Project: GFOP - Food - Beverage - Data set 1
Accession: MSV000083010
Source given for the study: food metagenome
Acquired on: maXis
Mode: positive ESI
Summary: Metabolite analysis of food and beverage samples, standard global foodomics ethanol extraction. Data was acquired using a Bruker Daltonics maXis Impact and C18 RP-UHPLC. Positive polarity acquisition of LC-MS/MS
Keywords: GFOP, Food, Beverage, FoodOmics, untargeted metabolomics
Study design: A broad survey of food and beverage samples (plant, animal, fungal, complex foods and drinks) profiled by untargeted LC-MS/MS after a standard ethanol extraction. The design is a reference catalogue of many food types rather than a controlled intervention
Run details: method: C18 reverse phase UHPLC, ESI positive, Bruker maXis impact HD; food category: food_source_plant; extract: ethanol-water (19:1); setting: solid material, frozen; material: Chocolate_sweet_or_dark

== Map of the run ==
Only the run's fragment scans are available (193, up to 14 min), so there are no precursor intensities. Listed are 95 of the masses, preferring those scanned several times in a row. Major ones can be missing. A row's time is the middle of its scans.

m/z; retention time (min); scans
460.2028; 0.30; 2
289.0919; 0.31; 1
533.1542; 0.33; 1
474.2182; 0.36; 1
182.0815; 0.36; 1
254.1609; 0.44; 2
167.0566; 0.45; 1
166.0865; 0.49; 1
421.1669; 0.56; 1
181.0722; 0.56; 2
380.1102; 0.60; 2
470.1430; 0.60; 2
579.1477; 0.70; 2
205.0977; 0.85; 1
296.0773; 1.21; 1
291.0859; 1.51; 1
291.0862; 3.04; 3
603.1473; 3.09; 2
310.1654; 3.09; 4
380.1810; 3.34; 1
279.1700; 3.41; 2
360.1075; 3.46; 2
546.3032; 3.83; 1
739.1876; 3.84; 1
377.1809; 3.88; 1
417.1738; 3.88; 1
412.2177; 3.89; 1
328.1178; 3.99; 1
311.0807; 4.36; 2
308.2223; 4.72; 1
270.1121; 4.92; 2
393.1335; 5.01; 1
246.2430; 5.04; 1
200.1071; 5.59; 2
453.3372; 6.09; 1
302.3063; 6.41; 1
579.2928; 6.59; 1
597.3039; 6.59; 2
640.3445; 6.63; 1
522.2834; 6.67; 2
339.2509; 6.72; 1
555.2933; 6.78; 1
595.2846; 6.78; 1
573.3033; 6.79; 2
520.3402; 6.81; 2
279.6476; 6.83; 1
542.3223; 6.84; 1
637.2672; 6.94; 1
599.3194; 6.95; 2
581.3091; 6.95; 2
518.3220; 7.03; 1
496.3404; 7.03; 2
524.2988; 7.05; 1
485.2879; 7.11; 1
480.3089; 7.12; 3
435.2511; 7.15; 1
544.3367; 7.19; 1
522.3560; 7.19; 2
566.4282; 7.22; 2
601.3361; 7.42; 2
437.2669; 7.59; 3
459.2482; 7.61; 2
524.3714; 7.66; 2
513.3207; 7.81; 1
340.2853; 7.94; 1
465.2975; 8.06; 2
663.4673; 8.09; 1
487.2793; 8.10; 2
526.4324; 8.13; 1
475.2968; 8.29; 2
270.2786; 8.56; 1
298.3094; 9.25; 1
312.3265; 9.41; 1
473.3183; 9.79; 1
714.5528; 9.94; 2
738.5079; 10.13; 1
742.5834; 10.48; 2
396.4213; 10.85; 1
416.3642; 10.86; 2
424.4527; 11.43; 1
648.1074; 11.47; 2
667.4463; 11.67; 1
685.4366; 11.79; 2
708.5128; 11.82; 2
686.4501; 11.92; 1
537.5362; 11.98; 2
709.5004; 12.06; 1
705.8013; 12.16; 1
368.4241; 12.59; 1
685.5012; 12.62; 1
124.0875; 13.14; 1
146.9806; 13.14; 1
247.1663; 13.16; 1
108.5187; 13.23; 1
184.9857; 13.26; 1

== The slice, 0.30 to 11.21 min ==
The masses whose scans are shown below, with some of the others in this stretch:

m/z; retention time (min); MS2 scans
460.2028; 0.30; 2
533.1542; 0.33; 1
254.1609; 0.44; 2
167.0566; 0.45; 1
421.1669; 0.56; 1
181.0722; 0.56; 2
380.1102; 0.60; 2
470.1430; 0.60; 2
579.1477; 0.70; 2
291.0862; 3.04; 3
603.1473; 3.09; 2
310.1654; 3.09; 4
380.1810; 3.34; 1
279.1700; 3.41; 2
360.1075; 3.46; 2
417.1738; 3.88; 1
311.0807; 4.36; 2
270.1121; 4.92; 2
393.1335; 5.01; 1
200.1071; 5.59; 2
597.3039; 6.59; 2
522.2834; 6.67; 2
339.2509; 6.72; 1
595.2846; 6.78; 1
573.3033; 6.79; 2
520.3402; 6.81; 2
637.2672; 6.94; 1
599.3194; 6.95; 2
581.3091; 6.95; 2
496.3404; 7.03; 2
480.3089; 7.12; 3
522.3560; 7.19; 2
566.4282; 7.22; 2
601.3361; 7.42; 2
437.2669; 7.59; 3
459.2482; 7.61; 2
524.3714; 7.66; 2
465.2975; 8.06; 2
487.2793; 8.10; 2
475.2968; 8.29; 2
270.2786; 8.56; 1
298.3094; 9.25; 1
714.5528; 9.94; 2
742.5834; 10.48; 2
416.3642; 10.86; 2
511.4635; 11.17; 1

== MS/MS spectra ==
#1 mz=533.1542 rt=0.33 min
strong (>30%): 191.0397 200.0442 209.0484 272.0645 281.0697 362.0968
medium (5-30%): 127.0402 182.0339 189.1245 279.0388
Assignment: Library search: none. No formula scored well. Mass differences fit C12H20O10 to 209.0484. Small ions: 127.0402 C6H7O3+.

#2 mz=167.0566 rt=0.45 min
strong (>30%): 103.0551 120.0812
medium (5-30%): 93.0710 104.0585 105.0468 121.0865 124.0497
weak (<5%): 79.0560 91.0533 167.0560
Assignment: Ion formula C6H7N4O2+; adduct and structure open. This scan alone may not settle the call. Some main peaks are unassigned, so the spectrum may be mixed.

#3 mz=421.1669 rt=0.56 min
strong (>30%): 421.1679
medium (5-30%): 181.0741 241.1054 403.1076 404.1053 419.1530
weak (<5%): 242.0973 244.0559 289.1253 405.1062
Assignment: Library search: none. No formula scored well. Mass differences fit C5H8O4 to 289.1253, C6H12O6 to 241.1054.

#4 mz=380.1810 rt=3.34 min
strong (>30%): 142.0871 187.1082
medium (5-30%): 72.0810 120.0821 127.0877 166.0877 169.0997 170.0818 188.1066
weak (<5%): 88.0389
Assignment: Likely Asp-Val-Phe, CC(C)C(NC(=O)C(N)CC(=O)O)C(=O)NC(Cc1ccccc1)C(=O)O or a close isomer (C18H25N3O6, [M+H]+). Estimated probability 0.71. Likely class: Polypeptides.
Annotated peaks:
72.0810 = C4H10N+
88.0389 = C3H6NO2+
120.0821 = C8H10N+
127.0877 = C6H11N2O+
142.0871 = C7H12NO2+
166.0877 = C9H12NO2+
170.0818 = C8H12NO3+
187.1082 = C8H15N2O3+ (loss of C10H11NO3)
188.1066 = C12H14NO+ (loss of C6H12N2O5)

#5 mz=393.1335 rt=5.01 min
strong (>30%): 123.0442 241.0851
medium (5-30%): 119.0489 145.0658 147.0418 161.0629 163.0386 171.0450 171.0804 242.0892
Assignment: Ion C23H21O6+, likely [M+H]+ of C23H20O6; structure open.

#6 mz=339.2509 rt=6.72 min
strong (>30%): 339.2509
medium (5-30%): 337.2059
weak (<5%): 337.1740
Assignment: Ion formula C18H36NaO4+; adduct and structure open. Another ion of the same compound would help confirm this.

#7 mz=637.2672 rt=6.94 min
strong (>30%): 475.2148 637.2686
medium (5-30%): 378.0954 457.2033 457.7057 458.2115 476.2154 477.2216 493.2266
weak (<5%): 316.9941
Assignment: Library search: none. No formula scored well. Mass differences fit C6H10O5 to 475.2148, C6H12O6 to 457.2033.

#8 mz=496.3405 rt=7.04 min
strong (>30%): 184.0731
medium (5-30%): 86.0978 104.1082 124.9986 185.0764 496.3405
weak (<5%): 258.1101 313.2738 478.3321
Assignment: Lipid: LPC 16:0 (C24H50NO7P, [M+H]+).
Annotated peaks:
104.1082 = C5H14NO+
184.0731 = C5H15NO4P+
313.2738 = C19H37O3+ (loss of C5H14NO4P)
478.3321 = C24H49NO6P+ (loss of H2O)
496.3405 = precursor

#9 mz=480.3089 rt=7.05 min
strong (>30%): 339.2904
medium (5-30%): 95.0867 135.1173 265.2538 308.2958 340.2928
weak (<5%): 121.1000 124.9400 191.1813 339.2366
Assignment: [M+H]+ of LPE 18:1, C23H46NO7P (rule-based lipid annotation).
Annotated peaks:
95.0867 = C7H11+
135.1173 = C10H15+
265.2538 = C18H33O+
308.2958 = C20H38NO+ (loss of C3H9O6P)
339.2904 = C21H39O3+ (loss of C2H8NO4P)

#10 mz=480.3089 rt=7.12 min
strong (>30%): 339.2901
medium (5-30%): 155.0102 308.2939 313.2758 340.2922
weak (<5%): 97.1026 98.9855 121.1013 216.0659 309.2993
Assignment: [M+H]+ of LPE 18:1, C23H46NO7P (rule-based lipid annotation). The chain is known only by its carbons and double bonds.
Annotated peaks:
121.1013 = C9H13+
155.0102 = C3H8O5P+
313.2758 = C19H37O3+ (loss of C4H10NO4P)
339.2901 = C21H39O3+ (loss of C2H8NO4P)

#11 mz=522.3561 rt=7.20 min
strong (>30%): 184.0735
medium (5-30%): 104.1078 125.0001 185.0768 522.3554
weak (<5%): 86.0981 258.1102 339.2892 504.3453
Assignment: Fragments are those of a lysophosphatidylcholine. Mass fits LPC 18:1, C26H52NO7P, as [M+H]+. The chain is known only by its carbons and double bonds.
Annotated peaks:
104.1078 = C5H14NO+
125.0001 = C2H6O4P+
184.0735 = C5H15NO4P+
504.3453 = C26H51NO6P+ (loss of H2O)
522.3554 = precursor

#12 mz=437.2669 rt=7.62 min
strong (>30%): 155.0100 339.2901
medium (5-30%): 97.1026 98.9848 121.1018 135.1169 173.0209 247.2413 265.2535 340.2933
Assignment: C21H41O7P, [M+H]+: LPA 18:1 or an isomer (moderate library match). Compound class: lysophosphatidic acid.
Annotated peaks:
98.9848 = H4O4P+
121.1018 = C9H13+
135.1169 = C10H15+
155.0100 = C3H8O5P+
173.0209 = C3H10O6P+
265.2535 = C18H33O+ (loss of C3H9O6P)
339.2901 = C21H39O3+ (loss of H3PO4)

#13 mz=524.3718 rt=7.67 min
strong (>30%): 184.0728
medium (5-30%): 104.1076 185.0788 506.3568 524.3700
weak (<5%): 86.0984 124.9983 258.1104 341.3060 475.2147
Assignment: lysophosphatidylcholine; LPC 18:0; C26H54NO7P; [M+H]+.
Annotated peaks:
104.1076 = C5H14NO+
184.0728 = C5H15NO4P+
341.3060 = C21H41O3+ (loss of C5H14NO4P)
524.3700 = precursor

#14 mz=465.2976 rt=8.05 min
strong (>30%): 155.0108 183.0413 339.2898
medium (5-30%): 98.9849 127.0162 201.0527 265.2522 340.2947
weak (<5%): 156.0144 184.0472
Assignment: Ion C23H46O7P+, likely [M+H]+ of C23H45O7P; structure open. Estimated probability 0.97. Likely class: Glycerophospholipids.
Annotated peaks:
98.9849 = H4O4P+
127.0162 = C2H8O4P+
155.0108 = C3H8O5P+
183.0413 = C5H12O5P+
201.0527 = C5H14O6P+
265.2522 = C18H33O+
339.2898 = C21H39O3+ (loss of C2H7O4P)
Chance of each structure for C23H45O7P [M+H]+:
CCCCCCCCC=CCCCCCCCC(=O)OCC(O)COP(=O)(O)OCC, p=0.48
CCCCCCCCC=CCCCCCCCC(=O)OCC(O)COP(=O)(OC)OC, p=0.19
other, p=0.33

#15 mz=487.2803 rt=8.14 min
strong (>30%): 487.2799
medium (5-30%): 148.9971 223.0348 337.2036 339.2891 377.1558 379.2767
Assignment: Appears at about the same time as scan 14, and together they fit one molecule, C23H45O7P, as [M+H]+ there and [M+Na]+ here. The ion is then C23H45NaO7P+.
Annotated peaks:
148.9971 = C2H7NaO4P+
223.0348 = C5H13NaO6P+
487.2799 = precursor

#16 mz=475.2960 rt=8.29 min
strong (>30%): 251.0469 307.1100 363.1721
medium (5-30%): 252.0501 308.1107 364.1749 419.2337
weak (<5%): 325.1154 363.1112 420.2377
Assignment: Ion C28H44O4P+, likely [M+H]+ of C28H43O4P; structure open. Estimated probability 0.90. Likely class: Organic phosphoric acids and derivatives.
Annotated peaks:
251.0469 = C12H12O4P+
307.1100 = C16H20O4P+ (loss of C12H24)
363.1721 = C20H28O4P+ (loss of C8H16)
419.2337 = C24H36O4P+ (loss of C4H8)

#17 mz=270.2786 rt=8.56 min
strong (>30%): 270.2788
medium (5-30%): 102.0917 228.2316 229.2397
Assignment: Ion C17H36NO+, likely [M+H]+ of C17H35NO; structure open. Estimated probability 0.89.
Annotated peaks:
102.0917 = C5H12NO+ (loss of C12H24)
228.2316 = C14H30NO+ (loss of C3H6)
270.2788 = precursor
Chance of each structure for C17H35NO [M+H]+:
N-(propan-2-yl)tetradecanamide, CCCCCCCCCCCCCC(=O)NC(C)C, p=0.10
N,N-dimethylpentadecanamide, CCCCCCCCCCCCCCC(=O)N(C)C, p=0.04
other, p=0.86

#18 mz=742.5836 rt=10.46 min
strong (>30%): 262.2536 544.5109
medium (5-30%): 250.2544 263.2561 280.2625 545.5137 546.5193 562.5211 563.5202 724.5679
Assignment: Ion C42H80NO9+, likely [M+H]+ of C42H79NO9; structure open. Estimated probability 1.00. Likely class: Sphingolipids.
Annotated peaks:
250.2544 = C17H32N+
262.2536 = C18H32N+
544.5109 = C36H66NO2+ (loss of C6H14O7)
562.5211 = C36H68NO3+ (loss of C6H12O6)
563.5202 = C40H67O+

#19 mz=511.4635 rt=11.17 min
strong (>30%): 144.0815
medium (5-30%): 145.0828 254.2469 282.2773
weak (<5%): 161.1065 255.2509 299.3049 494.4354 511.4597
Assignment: Tentatively tryptamine-C24:0, CCCCCCCCCCCCCCCCCCCCCCCC(=O)NCCc1c[nH]c2ccccc12 or a related isomer (C34H58N2O, [M+H]+). Estimated probability 0.69. Likely class: Indoles and derivatives. This scan alone may not settle the call.
Annotated peaks:
144.0815 = C10H10N+
494.4354 = C34H56NO+ (loss of NH3)
511.4597 = precursor

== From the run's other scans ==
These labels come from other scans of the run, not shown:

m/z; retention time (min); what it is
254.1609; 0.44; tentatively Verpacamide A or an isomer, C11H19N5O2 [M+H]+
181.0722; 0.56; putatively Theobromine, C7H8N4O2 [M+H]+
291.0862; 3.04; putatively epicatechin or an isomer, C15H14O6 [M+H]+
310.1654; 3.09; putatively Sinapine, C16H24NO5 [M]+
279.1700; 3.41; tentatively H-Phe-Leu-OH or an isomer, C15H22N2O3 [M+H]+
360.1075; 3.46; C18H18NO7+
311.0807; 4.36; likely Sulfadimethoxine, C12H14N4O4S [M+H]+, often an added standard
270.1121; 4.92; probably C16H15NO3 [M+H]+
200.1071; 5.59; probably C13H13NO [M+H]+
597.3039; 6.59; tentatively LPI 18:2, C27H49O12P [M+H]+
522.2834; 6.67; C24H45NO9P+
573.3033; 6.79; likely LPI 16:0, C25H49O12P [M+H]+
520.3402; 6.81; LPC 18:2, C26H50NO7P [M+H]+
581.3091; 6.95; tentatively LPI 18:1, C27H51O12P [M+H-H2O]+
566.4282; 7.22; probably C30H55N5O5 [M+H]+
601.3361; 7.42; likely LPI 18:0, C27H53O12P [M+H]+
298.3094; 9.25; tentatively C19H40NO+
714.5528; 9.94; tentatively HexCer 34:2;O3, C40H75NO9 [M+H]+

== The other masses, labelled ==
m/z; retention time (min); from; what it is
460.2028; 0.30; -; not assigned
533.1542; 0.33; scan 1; not assigned
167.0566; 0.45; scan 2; probably C6H7N4O2+ (the spectrum may be mixed)
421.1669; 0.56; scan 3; not assigned
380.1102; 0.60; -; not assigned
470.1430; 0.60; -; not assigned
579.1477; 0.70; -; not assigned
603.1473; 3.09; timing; probably [2M+Na]+ of the molecule that gives 291.0862 (putatively epicatechin or an isomer)
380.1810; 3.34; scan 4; likely Asp-Val-Phe or an isomer, C18H25N3O6 [M+H]+
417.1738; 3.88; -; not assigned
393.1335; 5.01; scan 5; probably C23H20O6 [M+H]+
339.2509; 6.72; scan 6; probably C18H36NaO4+
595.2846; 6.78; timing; probably [M+Na]+ of the molecule that gives 573.3033 (likely LPI 16:0)
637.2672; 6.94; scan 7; not assigned
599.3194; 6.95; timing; probably [M+H]+ of the molecule that gives 581.3091 (tentatively LPI 18:1)
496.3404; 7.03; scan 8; LPC 16:0, C24H50NO7P [M+H]+
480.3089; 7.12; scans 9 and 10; LPE 18:1, C23H46NO7P [M+H]+
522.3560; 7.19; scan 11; LPC 18:1, C26H52NO7P [M+H]+
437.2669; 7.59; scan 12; tentatively LPA 18:1 or an isomer, C21H41O7P [M+H]+
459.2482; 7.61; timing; probably [M+Na]+ of the molecule that gives 437.2669 (tentatively LPA 18:1 or an isomer)
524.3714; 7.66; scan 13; LPC 18:0, C26H54NO7P [M+H]+
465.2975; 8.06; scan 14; probably C23H45O7P [M+H]+
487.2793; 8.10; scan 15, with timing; probably [M+Na]+ of the molecule that gives 465.2975 (C23H45O7P)
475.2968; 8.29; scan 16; probably C28H43O4P [M+H]+
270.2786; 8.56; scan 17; probably C17H35NO [M+H]+
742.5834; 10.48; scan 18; probably C42H79NO9 [M+H]+
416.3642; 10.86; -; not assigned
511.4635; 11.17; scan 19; tentatively tryptamine-C24:0 or an isomer, C34H58N2O [M+H]+

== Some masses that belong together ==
- At 3.04 min, 2 masses probably come from one molecule, putatively epicatechin or an isomer (C15H14O6): 291.0862 [M+H]+ and 603.1473 [2M+Na]+.
- At 6.79 min, 2 masses probably come from one molecule, likely LPI 16:0 (C25H49O12P): 573.3033 [M+H]+ and 595.2846 [M+Na]+.
- At 6.95 min, 2 masses probably come from one molecule, tentatively LPI 18:1 (C27H51O12P): 581.3091 [M+H-H2O]+ and 599.3194 [M+H]+.
- At 7.59 min, 2 masses probably come from one molecule, tentatively LPA 18:1 or an isomer (C21H41O7P): 437.2669 [M+H]+ and 459.2482 [M+Na]+.
- At 8.06 min, 2 masses probably come from one molecule, C23H45O7P: 465.2975 [M+H]+ and 487.2793 [M+Na]+.